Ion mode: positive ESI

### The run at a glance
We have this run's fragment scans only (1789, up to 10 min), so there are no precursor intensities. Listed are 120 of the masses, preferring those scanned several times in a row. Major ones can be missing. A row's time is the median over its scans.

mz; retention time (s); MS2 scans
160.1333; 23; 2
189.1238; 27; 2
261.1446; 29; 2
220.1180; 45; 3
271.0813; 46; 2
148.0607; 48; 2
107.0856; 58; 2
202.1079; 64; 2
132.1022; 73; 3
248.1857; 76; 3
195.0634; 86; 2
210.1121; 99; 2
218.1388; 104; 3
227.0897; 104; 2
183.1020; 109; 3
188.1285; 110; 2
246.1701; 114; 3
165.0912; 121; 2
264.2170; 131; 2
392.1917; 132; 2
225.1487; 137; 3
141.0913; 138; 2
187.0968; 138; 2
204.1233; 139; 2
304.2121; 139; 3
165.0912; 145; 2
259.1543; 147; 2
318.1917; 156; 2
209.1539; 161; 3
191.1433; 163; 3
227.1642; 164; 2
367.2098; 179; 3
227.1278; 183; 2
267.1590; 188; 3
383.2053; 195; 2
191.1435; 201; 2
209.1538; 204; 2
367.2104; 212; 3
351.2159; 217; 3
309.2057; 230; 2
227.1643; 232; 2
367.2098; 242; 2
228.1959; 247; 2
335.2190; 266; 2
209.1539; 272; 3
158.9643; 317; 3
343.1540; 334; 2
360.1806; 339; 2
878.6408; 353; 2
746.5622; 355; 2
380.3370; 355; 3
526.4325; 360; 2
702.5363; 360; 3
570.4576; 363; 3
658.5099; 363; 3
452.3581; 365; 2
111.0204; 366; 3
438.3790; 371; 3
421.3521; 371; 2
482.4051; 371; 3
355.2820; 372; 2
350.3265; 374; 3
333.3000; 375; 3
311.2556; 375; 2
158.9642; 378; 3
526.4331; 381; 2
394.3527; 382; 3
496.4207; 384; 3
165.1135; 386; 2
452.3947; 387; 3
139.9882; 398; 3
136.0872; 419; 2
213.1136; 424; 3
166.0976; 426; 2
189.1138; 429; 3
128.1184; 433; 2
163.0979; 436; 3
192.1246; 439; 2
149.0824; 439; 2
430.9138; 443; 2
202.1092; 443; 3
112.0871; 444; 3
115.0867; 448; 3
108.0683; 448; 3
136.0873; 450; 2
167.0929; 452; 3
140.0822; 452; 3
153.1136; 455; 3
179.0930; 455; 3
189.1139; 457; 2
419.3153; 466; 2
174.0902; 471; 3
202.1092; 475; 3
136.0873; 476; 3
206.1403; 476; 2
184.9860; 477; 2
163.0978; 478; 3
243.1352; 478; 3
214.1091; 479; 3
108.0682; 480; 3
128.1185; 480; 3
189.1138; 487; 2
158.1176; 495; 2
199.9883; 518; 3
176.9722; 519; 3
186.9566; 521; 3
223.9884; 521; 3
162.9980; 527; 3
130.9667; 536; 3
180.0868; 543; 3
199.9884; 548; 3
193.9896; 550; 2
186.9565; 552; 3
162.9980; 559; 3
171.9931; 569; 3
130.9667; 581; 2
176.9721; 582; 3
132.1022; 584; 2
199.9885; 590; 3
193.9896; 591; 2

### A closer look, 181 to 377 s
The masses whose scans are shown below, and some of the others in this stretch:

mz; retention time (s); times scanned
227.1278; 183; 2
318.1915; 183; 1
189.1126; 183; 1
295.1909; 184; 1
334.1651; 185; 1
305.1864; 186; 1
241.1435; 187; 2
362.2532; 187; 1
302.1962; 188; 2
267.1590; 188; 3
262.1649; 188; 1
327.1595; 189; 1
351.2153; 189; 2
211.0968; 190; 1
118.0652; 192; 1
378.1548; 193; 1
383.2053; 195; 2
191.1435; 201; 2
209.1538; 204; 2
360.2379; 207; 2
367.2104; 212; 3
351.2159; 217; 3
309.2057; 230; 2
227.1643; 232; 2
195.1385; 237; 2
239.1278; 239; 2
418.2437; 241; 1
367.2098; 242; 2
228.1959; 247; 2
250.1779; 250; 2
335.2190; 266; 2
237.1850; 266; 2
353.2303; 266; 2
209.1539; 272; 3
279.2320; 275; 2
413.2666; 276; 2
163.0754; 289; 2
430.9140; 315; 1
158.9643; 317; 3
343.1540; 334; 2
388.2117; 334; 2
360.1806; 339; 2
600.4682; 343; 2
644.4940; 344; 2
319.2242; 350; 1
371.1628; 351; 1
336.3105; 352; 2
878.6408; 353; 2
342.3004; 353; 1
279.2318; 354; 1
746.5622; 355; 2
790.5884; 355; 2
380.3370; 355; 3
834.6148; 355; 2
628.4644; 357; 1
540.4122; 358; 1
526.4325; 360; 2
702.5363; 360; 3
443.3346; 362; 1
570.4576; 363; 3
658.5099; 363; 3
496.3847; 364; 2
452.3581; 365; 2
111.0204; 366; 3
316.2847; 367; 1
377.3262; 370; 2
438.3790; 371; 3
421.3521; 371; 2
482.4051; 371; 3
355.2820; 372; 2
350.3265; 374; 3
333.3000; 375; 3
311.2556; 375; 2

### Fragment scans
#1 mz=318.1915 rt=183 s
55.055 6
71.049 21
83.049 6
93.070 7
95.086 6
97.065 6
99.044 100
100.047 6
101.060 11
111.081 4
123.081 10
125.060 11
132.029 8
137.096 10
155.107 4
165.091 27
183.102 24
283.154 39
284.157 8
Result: C15H28NO6+; most likely C15H24O6 as [M+NH4]+. No structure assigned.
Peak assignments: m/z 55.055 C4H7+ | m/z 71.049 C4H7O+ | m/z 83.049 C5H7O+ | m/z 93.070 C7H9+ | m/z 95.086 C7H11+ | m/z 97.065 C6H9O+ | m/z 99.044 C5H7O2+ | m/z 101.060 C5H9O2+ | m/z 111.081 C7H11O+ | m/z 123.081 C8H11O+ | m/z 125.060 C7H9O2+ | m/z 137.096 C9H13O+ | m/z 155.107 C9H15O2+ | m/z 165.091 C10H13O2+ | m/z 183.102 C10H15O3+ | m/z 283.154 C15H23O5+ (loss of H2O + NH3)

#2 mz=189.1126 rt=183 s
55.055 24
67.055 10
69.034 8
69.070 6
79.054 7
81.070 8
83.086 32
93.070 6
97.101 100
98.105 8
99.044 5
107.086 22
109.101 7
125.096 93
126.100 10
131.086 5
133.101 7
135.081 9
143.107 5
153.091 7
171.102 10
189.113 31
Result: Azelaic acid, C9H16O4, [M+H]+, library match (level 2). SMILES O=C(O)CCCCCCCC(=O)O. Compound class: Fatty Acyls.
Peak assignments: m/z 55.055 C4H7+ | m/z 67.055 C5H7+ | m/z 69.034 C4H5O+ | m/z 69.070 C5H9+ | m/z 79.054 C6H7+ | m/z 81.070 C6H9+ | m/z 83.086 C6H11+ | m/z 93.070 C7H9+ | m/z 97.101 C7H13+ (loss of C2H4O4) | m/z 107.086 C8H11+ | m/z 109.101 C8H13+ (loss of CH4O4) | m/z 125.096 C8H13O+ (loss of CH2O2 + H2O) | m/z 135.081 C9H11O+ (loss of 3 H2O) | m/z 143.107 C8H15O2+ (loss of CH2O2) | m/z 153.091 C9H13O2+ (loss of 2 H2O) | m/z 171.102 C9H15O3+ (loss of H2O) | m/z 189.113 C9H17O4+ (precursor)

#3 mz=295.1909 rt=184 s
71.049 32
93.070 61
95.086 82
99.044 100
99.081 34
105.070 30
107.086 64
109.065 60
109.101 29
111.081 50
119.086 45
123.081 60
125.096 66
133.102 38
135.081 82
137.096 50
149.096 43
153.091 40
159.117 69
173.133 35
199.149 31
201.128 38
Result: C17H27O4+; most likely C17H26O4 as [M+H]+. No structure assigned.
Peak assignments: m/z 71.049 C4H7O+ | m/z 93.070 C7H9+ | m/z 95.086 C7H11+ | m/z 99.044 C5H7O2+ | m/z 99.081 C6H11O+ | m/z 105.070 C8H9+ | m/z 107.086 C8H11+ | m/z 109.065 C7H9O+ | m/z 109.101 C8H13+ | m/z 111.081 C7H11O+ | m/z 119.086 C9H11+ | m/z 123.081 C8H11O+ | m/z 125.096 C8H13O+ | m/z 133.102 C10H13+ | m/z 135.081 C9H11O+ | m/z 137.096 C9H13O+ | m/z 149.096 C10H13O+ | m/z 153.091 C9H13O2+ | m/z 159.117 C12H15+ | m/z 173.133 C13H17+ | m/z 199.149 C15H19+ | m/z 201.128 C14H17O+

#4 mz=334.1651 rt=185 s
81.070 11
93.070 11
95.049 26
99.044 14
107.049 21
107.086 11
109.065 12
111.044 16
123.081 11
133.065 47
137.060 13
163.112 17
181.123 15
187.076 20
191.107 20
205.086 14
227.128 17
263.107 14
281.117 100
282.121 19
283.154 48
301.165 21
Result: C18H24NO5+; most likely C18H20O5 as [M+NH4]+. No structure assigned.
Possible structures for C18H20O5 [M+NH4]+ (probability): O=C(O)C(Cc1cccc(O)c1)C(CO)Cc1cccc(O)c1 (in silico) 0.11 | none of these 0.89
Peak assignments: m/z 81.070 C6H9+ | m/z 93.070 C7H9+ | m/z 95.049 C6H7O+ | m/z 99.044 C5H7O2+ | m/z 107.049 C7H7O+ | m/z 107.086 C8H11+ | m/z 109.065 C7H9O+ | m/z 111.044 C6H7O2+ | m/z 123.081 C8H11O+ | m/z 133.065 C9H9O+ | m/z 137.060 C8H9O2+ | m/z 163.112 C11H15O+ | m/z 181.123 C11H17O2+ | m/z 187.076 C12H11O2+ | m/z 191.107 C12H15O2+ | m/z 205.086 C12H13O3+ | m/z 227.128 C12H19O4+ | m/z 263.107 C18H15O2+ | m/z 281.117 C18H17O3+ (loss of 2 H2O + NH3)

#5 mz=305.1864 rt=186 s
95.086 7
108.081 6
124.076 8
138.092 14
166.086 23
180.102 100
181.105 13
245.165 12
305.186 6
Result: Composition C17H25N2O3+; not identified further.
Peak assignments: m/z 95.086 C7H11+ | m/z 108.081 C7H10N+ | m/z 124.076 C7H10NO+ | m/z 138.092 C8H12NO+ | m/z 166.086 C9H12NO2+ | m/z 180.102 C10H14NO2+ | m/z 245.165 C15H21N2O+ (loss of C2H4O2) | m/z 305.186 C17H25N2O3+ (precursor)

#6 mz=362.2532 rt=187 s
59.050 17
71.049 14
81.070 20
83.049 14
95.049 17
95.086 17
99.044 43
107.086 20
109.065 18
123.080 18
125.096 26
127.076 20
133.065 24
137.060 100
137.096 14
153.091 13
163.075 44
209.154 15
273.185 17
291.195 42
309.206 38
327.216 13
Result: C18H36NO6+; most likely C18H32O6 as [M+NH4]+. No structure assigned.
Possible structures for C18H32O6 [M+NH4]+ (probability): delta14-9-PhytoF, CCC(O)C=CC(O)C1CC(O)C(CCCCCCCC(=O)O)O1 0.10 | delta14-10-PhytoF, CCC(O)C=CC1OC(C(O)CCCCCCCC(=O)O)CC1O 0.09 | none of these 0.81
Peak assignments: m/z 59.050 C3H7O+ | m/z 71.049 C4H7O+ | m/z 81.070 C6H9+ | m/z 83.049 C5H7O+ | m/z 95.049 C6H7O+ | m/z 95.086 C7H11+ | m/z 99.044 C5H7O2+ | m/z 107.086 C8H11+ | m/z 109.065 C7H9O+ | m/z 123.080 C8H11O+ | m/z 125.096 C8H13O+ | m/z 127.076 C7H11O2+ | m/z 133.065 C9H9O+ | m/z 137.060 C8H9O2+ | m/z 137.096 C9H13O+ | m/z 153.091 C9H13O2+ | m/z 163.075 C10H11O2+ | m/z 273.185 C18H25O2+ | m/z 291.195 C18H27O3+ | m/z 309.206 C18H29O4+ (loss of 2 H2O + NH3) | m/z 327.216 C18H31O5+ (loss of H2O + NH3)

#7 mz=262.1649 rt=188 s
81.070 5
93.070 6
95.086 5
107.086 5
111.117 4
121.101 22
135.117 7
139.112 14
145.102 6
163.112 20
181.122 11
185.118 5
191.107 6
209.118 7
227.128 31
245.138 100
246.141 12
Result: Composition C12H24NO5+; not identified further.
Peak assignments: m/z 81.070 C6H9+ | m/z 93.070 C7H9+ | m/z 95.086 C7H11+ | m/z 107.086 C8H11+ | m/z 111.117 C8H15+ | m/z 121.101 C9H13+ | m/z 135.117 C10H15+ | m/z 139.112 C9H15O+ | m/z 145.102 C11H13+ | m/z 163.112 C11H15O+ | m/z 181.122 C11H17O2+ | m/z 185.118 C10H17O3+ (loss of C2H7NO2) | m/z 191.107 C12H15O2+ | m/z 209.118 C12H17O3+ (loss of 2 H2O + NH3) | m/z 227.128 C12H19O4+ (loss of H2O + NH3) | m/z 245.138 C12H21O5+ (loss of NH3)

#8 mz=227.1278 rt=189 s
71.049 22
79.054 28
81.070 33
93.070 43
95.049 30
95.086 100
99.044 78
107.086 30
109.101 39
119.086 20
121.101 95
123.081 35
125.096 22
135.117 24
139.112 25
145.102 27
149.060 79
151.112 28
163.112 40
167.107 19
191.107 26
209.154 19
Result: Composition C12H19O4+; not identified further.
Peak assignments: m/z 71.049 C4H7O+ | m/z 79.054 C6H7+ | m/z 81.070 C6H9+ | m/z 93.070 C7H9+ | m/z 95.049 C6H7O+ | m/z 95.086 C7H11+ | m/z 99.044 C5H7O2+ | m/z 107.086 C8H11+ | m/z 109.101 C8H13+ | m/z 119.086 C9H11+ | m/z 121.101 C9H13+ | m/z 123.081 C8H11O+ | m/z 125.096 C8H13O+ | m/z 135.117 C10H15+ (loss of C2H4O4) | m/z 139.112 C9H15O+ (loss of C3H4O3) | m/z 145.102 C11H13+ | m/z 149.060 C9H9O2+ | m/z 151.112 C10H15O+ (loss of C2H4O3) | m/z 163.112 C11H15O+ (loss of CH2O2 + H2O) | m/z 167.107 C10H15O2+ (loss of C2H4O2) | m/z 191.107 C12H15O2+ (loss of 2 H2O)

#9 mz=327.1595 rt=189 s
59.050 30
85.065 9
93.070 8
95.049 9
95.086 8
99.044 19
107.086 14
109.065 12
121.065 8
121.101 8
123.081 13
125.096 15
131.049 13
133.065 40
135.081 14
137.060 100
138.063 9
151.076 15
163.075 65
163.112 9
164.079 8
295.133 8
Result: Composition C20H23O4+; not identified further.
Peak assignments: m/z 59.050 C3H7O+ | m/z 85.065 C5H9O+ | m/z 93.070 C7H9+ | m/z 95.049 C6H7O+ | m/z 95.086 C7H11+ | m/z 99.044 C5H7O2+ | m/z 107.086 C8H11+ | m/z 109.065 C7H9O+ | m/z 121.065 C8H9O+ | m/z 121.101 C9H13+ | m/z 123.081 C8H11O+ | m/z 125.096 C8H13O+ | m/z 131.049 C9H7O+ | m/z 133.065 C9H9O+ | m/z 135.081 C9H11O+ | m/z 137.060 C8H9O2+ | m/z 151.076 C9H11O2+ | m/z 163.075 C10H11O2+ | m/z 163.112 C11H15O+ | m/z 295.133 C19H19O3+ (loss of CH4O)

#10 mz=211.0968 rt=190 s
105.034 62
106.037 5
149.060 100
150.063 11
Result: C11H15O4+; most likely C11H14O4 as [M+H]+. No structure assigned. Class: Benzene and substituted derivatives.
Possible structures for C11H14O4 [M+H]+ (probability): 2-(2-Hydroxyethoxy)ethyl benzoate, O=C(OCCOCCO)c1ccccc1 0.54 | none of these 0.46
Peak assignments: m/z 105.034 C7H5O+ | m/z 149.060 C9H9O2+ (loss of C2H6O2)

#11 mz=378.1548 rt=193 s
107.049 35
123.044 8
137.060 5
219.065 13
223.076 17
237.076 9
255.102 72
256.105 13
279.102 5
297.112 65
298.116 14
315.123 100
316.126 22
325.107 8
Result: C19H24NO7+; most likely C19H20O7 as [M+NH4]+. No structure assigned.
Peak assignments: m/z 107.049 C7H7O+ | m/z 123.044 C7H7O2+ | m/z 137.060 C8H9O2+ | m/z 219.065 C12H11O4+ | m/z 237.076 C12H13O5+ | m/z 255.102 C16H15O3+ | m/z 279.102 C18H15O3+ | m/z 297.112 C18H17O4+ | m/z 315.123 C18H19O5+ (loss of CH5NO2) | m/z 325.107 C19H17O5+ (loss of 2 H2O + NH3)

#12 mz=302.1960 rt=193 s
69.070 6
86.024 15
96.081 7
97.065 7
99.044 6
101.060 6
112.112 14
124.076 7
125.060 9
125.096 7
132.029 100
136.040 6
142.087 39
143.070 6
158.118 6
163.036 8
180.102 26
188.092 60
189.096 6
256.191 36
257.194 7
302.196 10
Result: C15H28NO5+; most likely C15H27NO5 as [M+H]+. No structure assigned. Class: Carboxylic acids and derivatives.
Peak assignments: m/z 69.070 C5H9+ | m/z 86.024 C3H4NO2+ | m/z 96.081 C6H10N+ | m/z 97.065 C6H9O+ | m/z 99.044 C5H7O2+ | m/z 101.060 C5H9O2+ | m/z 112.112 C7H14N+ | m/z 124.076 C7H10NO+ | m/z 125.060 C7H9O2+ | m/z 125.096 C8H13O+ | m/z 132.029 C4H6NO4+ | m/z 136.040 C7H6NO2+ | m/z 142.087 C7H12NO2+ | m/z 143.070 C7H11O3+ | m/z 158.118 C8H16NO2+ | m/z 188.092 C8H14NO4+ | m/z 256.191 C14H26NO3+ (loss of CH2O2) | m/z 302.196 C15H28NO5+ (precursor)

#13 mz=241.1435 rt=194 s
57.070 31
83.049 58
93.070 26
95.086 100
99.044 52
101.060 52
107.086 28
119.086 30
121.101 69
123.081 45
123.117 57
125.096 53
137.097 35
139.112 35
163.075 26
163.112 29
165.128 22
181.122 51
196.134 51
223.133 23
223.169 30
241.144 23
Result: Composition C13H21O4+; not identified further.
Peak assignments: m/z 57.070 C4H9+ | m/z 83.049 C5H7O+ | m/z 93.070 C7H9+ | m/z 95.086 C7H11+ | m/z 99.044 C5H7O2+ | m/z 101.060 C5H9O2+ | m/z 107.086 C8H11+ | m/z 119.086 C9H11+ | m/z 121.101 C9H13+ | m/z 123.081 C8H11O+ | m/z 123.117 C9H15+ | m/z 125.096 C8H13O+ | m/z 137.097 C9H13O+ | m/z 139.112 C9H15O+ | m/z 163.075 C10H11O2+ | m/z 163.112 C11H15O+ (loss of C2H6O3) | m/z 165.128 C11H17O+ (loss of C2H4O3) | m/z 181.122 C11H17O2+ (loss of C2H4O2) | m/z 223.133 C13H19O3+ (loss of H2O) | m/z 241.144 C13H21O4+ (precursor)

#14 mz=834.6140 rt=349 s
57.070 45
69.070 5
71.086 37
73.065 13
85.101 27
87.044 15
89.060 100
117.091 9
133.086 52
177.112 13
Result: C41H88NO15+; most likely C41H84O15 as [M+NH4]+. No structure assigned. Class: Organooxygen compounds.
Possible structures for C41H84O15 [M+NH4]+ (probability): CCCCCCCCCCCCCOCCOCCOCCOCCOCCOCCOCCOCCOCCOCCOCCOCCOCCOCCO 0.28 | CC(C)CCCCCCCCCCOCCOCCOCCOCCOCCOCCOCCOCCOCCOCCOCCOCCOCCOCCO 0.06 | none of these 0.66
Peak assignments: m/z 57.070 C4H9+ | m/z 69.070 C5H9+ | m/z 71.086 C5H11+ | m/z 73.065 C4H9O+ | m/z 85.101 C6H13+ | m/z 87.044 C4H7O2+ | m/z 89.060 C4H9O2+ | m/z 117.091 C6H13O2+ | m/z 133.086 C6H13O3+ | m/z 177.112 C8H17O4+

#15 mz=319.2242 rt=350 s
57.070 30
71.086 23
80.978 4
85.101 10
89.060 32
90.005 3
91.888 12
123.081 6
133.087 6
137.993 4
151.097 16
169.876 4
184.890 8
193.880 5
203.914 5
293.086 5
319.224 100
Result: C18H32NaO3+; most likely C18H32O3 as [M+Na]+. No structure assigned. This ion alone may not settle the call.
Peak assignments: m/z 57.070 C4H9+ | m/z 71.086 C5H11+ | m/z 85.101 C6H13+ | m/z 123.081 C8H11O+ | m/z 319.224 C18H32NaO3+ (precursor)

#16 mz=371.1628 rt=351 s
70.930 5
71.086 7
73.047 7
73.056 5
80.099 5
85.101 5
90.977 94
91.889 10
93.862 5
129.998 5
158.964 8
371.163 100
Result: Best ion formula, uncertain: C25H23O3+. Possibly formed in the source.

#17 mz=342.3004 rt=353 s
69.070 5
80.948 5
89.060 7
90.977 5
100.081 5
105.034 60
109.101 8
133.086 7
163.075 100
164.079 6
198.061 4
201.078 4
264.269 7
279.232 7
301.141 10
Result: Best ion formula, uncertain: C20H40NO3+.

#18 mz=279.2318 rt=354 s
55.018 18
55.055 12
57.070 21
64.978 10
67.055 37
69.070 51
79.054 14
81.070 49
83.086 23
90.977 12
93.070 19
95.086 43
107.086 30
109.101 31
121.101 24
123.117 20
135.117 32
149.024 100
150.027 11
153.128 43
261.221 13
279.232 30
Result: Composition C18H31O2+; not identified further. Class: Fatty Acyls.
Peak assignments: m/z 55.018 C3H3O+ | m/z 55.055 C4H7+ | m/z 57.070 C4H9+ | m/z 67.055 C5H7+ | m/z 69.070 C5H9+ | m/z 79.054 C6H7+ | m/z 81.070 C6H9+ | m/z 83.086 C6H11+ | m/z 93.070 C7H9+ | m/z 95.086 C7H11+ | m/z 107.086 C8H11+ | m/z 109.101 C8H13+ | m/z 121.101 C9H13+ | m/z 123.117 C9H15+ | m/z 135.117 C10H15+ | m/z 153.128 C10H17O+ | m/z 261.221 C18H29O+ (loss of H2O) | m/z 279.232 C18H31O2+ (precursor)

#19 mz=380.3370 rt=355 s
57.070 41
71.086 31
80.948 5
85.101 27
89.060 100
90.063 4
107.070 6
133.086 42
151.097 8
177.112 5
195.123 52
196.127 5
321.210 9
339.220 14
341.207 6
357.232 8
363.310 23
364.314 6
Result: Likely 3,6,9,12-Tetraoxatetracosan-1-ol, CCCCCCCCCCCCOCCOCCOCCOCCO or a close isomer (C20H42O5, [M+NH4]+). Class: Organooxygen compounds.
Peak assignments: m/z 57.070 C4H9+ | m/z 71.086 C5H11+ | m/z 85.101 C6H13+ | m/z 107.070 C4H11O3+ | m/z 151.097 C6H15O4+ | m/z 195.123 C8H19O5+ | m/z 363.310 C20H43O5+ (loss of NH3)

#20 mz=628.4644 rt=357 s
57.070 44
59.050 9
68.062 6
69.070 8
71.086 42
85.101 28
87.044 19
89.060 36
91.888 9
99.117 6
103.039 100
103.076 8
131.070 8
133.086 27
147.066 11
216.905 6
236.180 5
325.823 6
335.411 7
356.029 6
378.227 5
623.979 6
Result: [M+NH4]+ of C31H62O11; a weak lead is CCCCCCCCCCCCCOCCOCCOCCOCCOCCOCCOCCOCCOCC(=O)O or something close to it. Class: Carboxylic acids and derivatives.
Peak assignments: m/z 57.070 C4H9+ | m/z 59.050 C3H7O+ | m/z 69.070 C5H9+ | m/z 71.086 C5H11+ | m/z 85.101 C6H13+ | m/z 87.044 C4H7O2+ | m/z 89.060 C4H9O2+ | m/z 99.117 C7H15+ | m/z 103.039 C4H7O3+ | m/z 103.076 C5H11O2+ | m/z 131.070 C6H11O3+ | m/z 133.086 C6H13O3+ | m/z 147.066 C6H11O4+

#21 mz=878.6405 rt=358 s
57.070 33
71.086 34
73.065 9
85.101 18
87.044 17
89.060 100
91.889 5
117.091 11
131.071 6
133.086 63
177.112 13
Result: [M+NH4]+ of C43H88O16; a weak lead is CCCCCCCCCCCCCOCCOCCOCCOCCOCCOCCOCCOCCOCCOCCOCCOCCOCCOCCOCCO or something close to it. Class: Organooxygen compounds.
Possible structures for C43H88O16 [M+NH4]+ (probability): CCCCCCCCCCCCCOCCOCCOCCOCCOCCOCCOCCOCCOCCOCCOCCOCCOCCOCCOCCO 0.28 | CC(C)CCCCCCCCCCOCCOCCOCCOCCOCCOCCOCCOCCOCCOCCOCCOCCOCCOCCOCCO 0.07 | none of these 0.65
Peak assignments: m/z 57.070 C4H9+ | m/z 71.086 C5H11+ | m/z 73.065 C4H9O+ | m/z 85.101 C6H13+ | m/z 87.044 C4H7O2+ | m/z 89.060 C4H9O2+ | m/z 117.091 C6H13O2+ | m/z 131.071 C6H11O3+ | m/z 133.086 C6H13O3+ | m/z 177.112 C8H17O4+

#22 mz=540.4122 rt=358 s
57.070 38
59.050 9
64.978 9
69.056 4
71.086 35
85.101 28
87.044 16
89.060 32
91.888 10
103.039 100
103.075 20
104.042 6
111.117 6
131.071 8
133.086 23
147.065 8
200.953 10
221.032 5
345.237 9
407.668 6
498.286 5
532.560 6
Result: [M+NH4]+ of C27H54O9; a weak lead is CCCCCCCCCCCCCOCCOCCOCCOCCOCCOCCOCC(=O)O or something close to it. Class: Carboxylic acids and derivatives.
Peak assignments: m/z 57.070 C4H9+ | m/z 59.050 C3H7O+ | m/z 71.086 C5H11+ | m/z 85.101 C6H13+ | m/z 87.044 C4H7O2+ | m/z 89.060 C4H9O2+ | m/z 103.039 C4H7O3+ | m/z 103.075 C5H11O2+ | m/z 111.117 C8H15+ | m/z 131.071 C6H11O3+ | m/z 133.086 C6H13O3+ | m/z 147.065 C6H11O4+

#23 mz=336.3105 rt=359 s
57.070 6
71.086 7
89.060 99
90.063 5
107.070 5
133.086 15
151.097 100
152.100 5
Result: Likely Triethylene Glycol Monododecyl Ether, CCCCCCCCCCCCOCCOCCOCCO or a close isomer (C18H38O4, [M+NH4]+). Class: Organooxygen compounds.
Peak assignments: m/z 57.070 C4H9+ | m/z 71.086 C5H11+ | m/z 107.070 C4H11O3+ | m/z 151.097 C6H15O4+

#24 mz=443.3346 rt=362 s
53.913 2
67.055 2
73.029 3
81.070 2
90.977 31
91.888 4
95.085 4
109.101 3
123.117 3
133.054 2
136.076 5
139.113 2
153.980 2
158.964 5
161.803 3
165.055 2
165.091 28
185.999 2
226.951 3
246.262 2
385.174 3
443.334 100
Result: Composition C23H48NaO6+; not identified further. This ion alone may not settle the call.

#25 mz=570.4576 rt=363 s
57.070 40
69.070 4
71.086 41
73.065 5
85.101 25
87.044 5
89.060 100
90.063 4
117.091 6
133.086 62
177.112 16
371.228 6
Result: [M+NH4]+ of C29H60O9; a weak lead is CCCCCCCCCCCCCOCCOCCOCCOCCOCCOCCOCCOCCO or something close to it. Class: Organooxygen compounds.
Possible structures for C29H60O9 [M+NH4]+ (probability): CCCCCCCCCCCCCOCCOCCOCCOCCOCCOCCOCCOCCO 0.41 | CC(C)CCCCCCCCCCOCCOCCOCCOCCOCCOCCOCCOCCO 0.10 | none of these 0.49
Peak assignments: m/z 57.070 C4H9+ | m/z 69.070 C5H9+ | m/z 71.086 C5H11+ | m/z 73.065 C4H9O+ | m/z 85.101 C6H13+ | m/z 87.044 C4H7O2+ | m/z 89.060 C4H9O2+ | m/z 117.091 C6H13O2+ | m/z 133.086 C6H13O3+ | m/z 177.112 C8H17O4+ | m/z 371.228 C16H35O9+

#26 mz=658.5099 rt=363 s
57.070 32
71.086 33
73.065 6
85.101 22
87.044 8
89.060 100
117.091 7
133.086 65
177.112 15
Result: [M+NH4]+ of C33H68O11; a weak lead is C13-Alcohol-10-ethoxylate, CCCCCCCCCCCCCOCCOCCOCCOCCOCCOCCOCCOCCOCCOCCO or something close to it. Class: Organooxygen compounds.
Possible structures for C33H68O11 [M+NH4]+ (probability): C13-Alcohol-10-ethoxylate, CCCCCCCCCCCCCOCCOCCOCCOCCOCCOCCOCCOCCOCCOCCO 0.38 | CC(C)CCCCCCCCCCOCCOCCOCCOCCOCCOCCOCCOCCOCCOCCO 0.04 | none of these 0.58
Peak assignments: m/z 57.070 C4H9+ | m/z 71.086 C5H11+ | m/z 73.065 C4H9O+ | m/z 85.101 C6H13+ | m/z 87.044 C4H7O2+ | m/z 89.060 C4H9O2+ | m/z 117.091 C6H13O2+ | m/z 133.086 C6H13O3+ | m/z 177.112 C8H17O4+

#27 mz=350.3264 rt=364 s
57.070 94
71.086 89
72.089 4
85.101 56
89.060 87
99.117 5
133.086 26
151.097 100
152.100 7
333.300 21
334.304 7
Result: [M+NH4]+ of C19H40O4; a weak lead is 2-[2-(2-tridecoxyethoxy)ethoxy]ethanol, CCCCCCCCCCCCCOCCOCCOCCO or something close to it. Class: Organooxygen compounds.
Peak assignments: m/z 57.070 C4H9+ | m/z 71.086 C5H11+ | m/z 85.101 C6H13+ | m/z 99.117 C7H15+ | m/z 151.097 C6H15O4+ | m/z 333.300 C19H41O4+ (loss of NH3)

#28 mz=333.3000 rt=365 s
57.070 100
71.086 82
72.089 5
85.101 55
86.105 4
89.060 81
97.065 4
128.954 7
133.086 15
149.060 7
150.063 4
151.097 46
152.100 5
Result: Appears at about the same time as scan 27, and the two masses fit one molecule, C19H40O4, as [M+NH4]+ there and [M+H]+ here. [M+H]+ of C19H40O4; a weak lead is 2-[2-(2-tridecoxyethoxy)ethoxy]ethanol, CCCCCCCCCCCCCOCCOCCOCCO or something close to it. Class: Organooxygen compounds.
Peak assignments: m/z 57.070 C4H9+ | m/z 71.086 C5H11+ | m/z 85.101 C6H13+ | m/z 97.065 C6H9O+ | m/z 151.097 C6H15O4+

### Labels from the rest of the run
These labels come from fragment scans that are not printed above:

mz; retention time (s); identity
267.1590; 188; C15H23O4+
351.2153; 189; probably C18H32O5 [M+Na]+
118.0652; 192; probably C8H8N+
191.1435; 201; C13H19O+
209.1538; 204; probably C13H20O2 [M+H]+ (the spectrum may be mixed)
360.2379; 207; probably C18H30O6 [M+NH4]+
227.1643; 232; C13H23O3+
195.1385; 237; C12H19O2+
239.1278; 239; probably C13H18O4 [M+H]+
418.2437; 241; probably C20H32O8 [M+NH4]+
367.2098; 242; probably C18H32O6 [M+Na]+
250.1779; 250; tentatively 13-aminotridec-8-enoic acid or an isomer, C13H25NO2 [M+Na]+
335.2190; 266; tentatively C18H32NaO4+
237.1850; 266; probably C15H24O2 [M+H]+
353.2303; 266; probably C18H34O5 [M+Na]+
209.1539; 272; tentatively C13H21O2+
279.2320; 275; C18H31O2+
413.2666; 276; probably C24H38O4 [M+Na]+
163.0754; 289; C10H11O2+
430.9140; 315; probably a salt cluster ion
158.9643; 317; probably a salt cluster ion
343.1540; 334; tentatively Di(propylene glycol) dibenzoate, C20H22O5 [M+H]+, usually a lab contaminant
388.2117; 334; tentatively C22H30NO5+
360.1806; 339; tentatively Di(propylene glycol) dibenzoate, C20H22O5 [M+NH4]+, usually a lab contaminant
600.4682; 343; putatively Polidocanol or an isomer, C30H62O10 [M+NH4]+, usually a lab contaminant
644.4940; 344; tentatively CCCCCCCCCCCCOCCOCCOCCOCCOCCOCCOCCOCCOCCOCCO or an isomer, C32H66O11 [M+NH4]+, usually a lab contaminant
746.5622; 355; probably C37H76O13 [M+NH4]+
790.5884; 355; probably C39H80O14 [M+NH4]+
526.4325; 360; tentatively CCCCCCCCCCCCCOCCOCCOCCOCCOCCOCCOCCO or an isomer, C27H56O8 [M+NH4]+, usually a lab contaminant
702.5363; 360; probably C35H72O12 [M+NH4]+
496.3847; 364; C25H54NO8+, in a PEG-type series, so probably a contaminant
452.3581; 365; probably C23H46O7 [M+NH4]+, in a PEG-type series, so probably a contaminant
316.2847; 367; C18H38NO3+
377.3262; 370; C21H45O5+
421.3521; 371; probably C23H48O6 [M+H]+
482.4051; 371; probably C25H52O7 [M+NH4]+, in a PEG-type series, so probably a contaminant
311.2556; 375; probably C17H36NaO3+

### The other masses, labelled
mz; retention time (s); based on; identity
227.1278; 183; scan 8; C12H19O4+
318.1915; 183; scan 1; probably C15H24O6 [M+NH4]+
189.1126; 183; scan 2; putatively Azelaic acid, C9H16O4 [M+H]+
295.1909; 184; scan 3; probably C17H26O4 [M+H]+
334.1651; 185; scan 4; probably C18H20O5 [M+NH4]+
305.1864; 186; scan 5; C17H25N2O3+
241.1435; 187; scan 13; C13H21O4+
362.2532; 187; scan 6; probably C18H32O6 [M+NH4]+
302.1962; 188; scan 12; probably C15H27NO5 [M+H]+
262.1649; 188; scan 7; C12H24NO5+
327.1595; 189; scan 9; C20H23O4+
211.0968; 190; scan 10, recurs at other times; probably C11H14O4 [M+H]+ (perhaps background, or a peak's tail)
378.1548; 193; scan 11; probably C19H20O7 [M+NH4]+
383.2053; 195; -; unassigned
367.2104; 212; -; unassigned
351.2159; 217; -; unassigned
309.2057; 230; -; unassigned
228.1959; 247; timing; probably [M+H]+ of the molecule that gives 250.1779 (tentatively 13-aminotridec-8-enoic acid or an isomer)
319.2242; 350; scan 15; probably C18H32O3 [M+Na]+
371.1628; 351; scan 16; tentatively C25H23O3+
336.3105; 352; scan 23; likely Triethylene Glycol Monododecyl Ether or an isomer, C18H38O4 [M+NH4]+, usually a lab contaminant
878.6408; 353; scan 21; tentatively CCCCCCCCCCCCCOCCOCCOCCOCCOCCOCCOCCOCCOCCOCCOCCOCCOCCOCCOCCO or an isomer, C43H88O16 [M+NH4]+, usually a lab contaminant
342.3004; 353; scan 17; tentatively C20H40NO3+
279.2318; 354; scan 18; C18H31O2+
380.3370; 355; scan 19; likely 3,6,9,12-Tetraoxatetracosan-1-ol or an isomer, C20H42O5 [M+NH4]+, usually a lab contaminant
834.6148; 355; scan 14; probably C41H84O15 [M+NH4]+
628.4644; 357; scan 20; tentatively CCCCCCCCCCCCCOCCOCCOCCOCCOCCOCCOCCOCCOCC(=O)O or an isomer, C31H62O11 [M+NH4]+, usually a lab contaminant
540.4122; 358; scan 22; tentatively CCCCCCCCCCCCCOCCOCCOCCOCCOCCOCCOCC(=O)O or an isomer, C27H54O9 [M+NH4]+, usually a lab contaminant
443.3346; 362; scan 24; probably C23H48NaO6+
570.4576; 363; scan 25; tentatively CCCCCCCCCCCCCOCCOCCOCCOCCOCCOCCOCCOCCO or an isomer, C29H60O9 [M+NH4]+, usually a lab contaminant
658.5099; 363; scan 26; tentatively C13-Alcohol-10-ethoxylate or an isomer, C33H68O11 [M+NH4]+, usually a lab contaminant
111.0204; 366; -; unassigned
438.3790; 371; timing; probably [M+NH4]+ of the molecule that gives 421.3521 (C23H48O6)
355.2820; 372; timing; probably [M+Na]+ of the molecule that gives 333.3000 (tentatively 2-[2-(2-tridecoxyethoxy)ethoxy]ethanol or an isomer), usually a lab contaminant
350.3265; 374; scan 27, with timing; probably [M+NH4]+ of the molecule that gives 333.3000 (tentatively 2-[2-(2-tridecoxyethoxy)ethoxy]ethanol or an isomer), usually a lab contaminant
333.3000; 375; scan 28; tentatively 2-[2-(2-tridecoxyethoxy)ethoxy]ethanol or an isomer, C19H40O4 [M+H]+, usually a lab contaminant

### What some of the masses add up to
- At 250 s, 2 masses probably come from one molecule, tentatively 13-aminotridec-8-enoic acid or an isomer (C13H25NO2): 250.1779 [M+Na]+ and 228.1959 [M+H]+.
- At 371 s, 2 masses probably come from one molecule, C23H48O6: 421.3521 [M+H]+ and 438.3790 [M+NH4]+.
- At 375 s, 3 masses probably come from one molecule, tentatively 2-[2-(2-tridecoxyethoxy)ethoxy]ethanol or an isomer (C19H40O4), usually a lab contaminant: 333.3000 [M+H]+, 355.2820 [M+Na]+ and 350.3265 [M+NH4]+.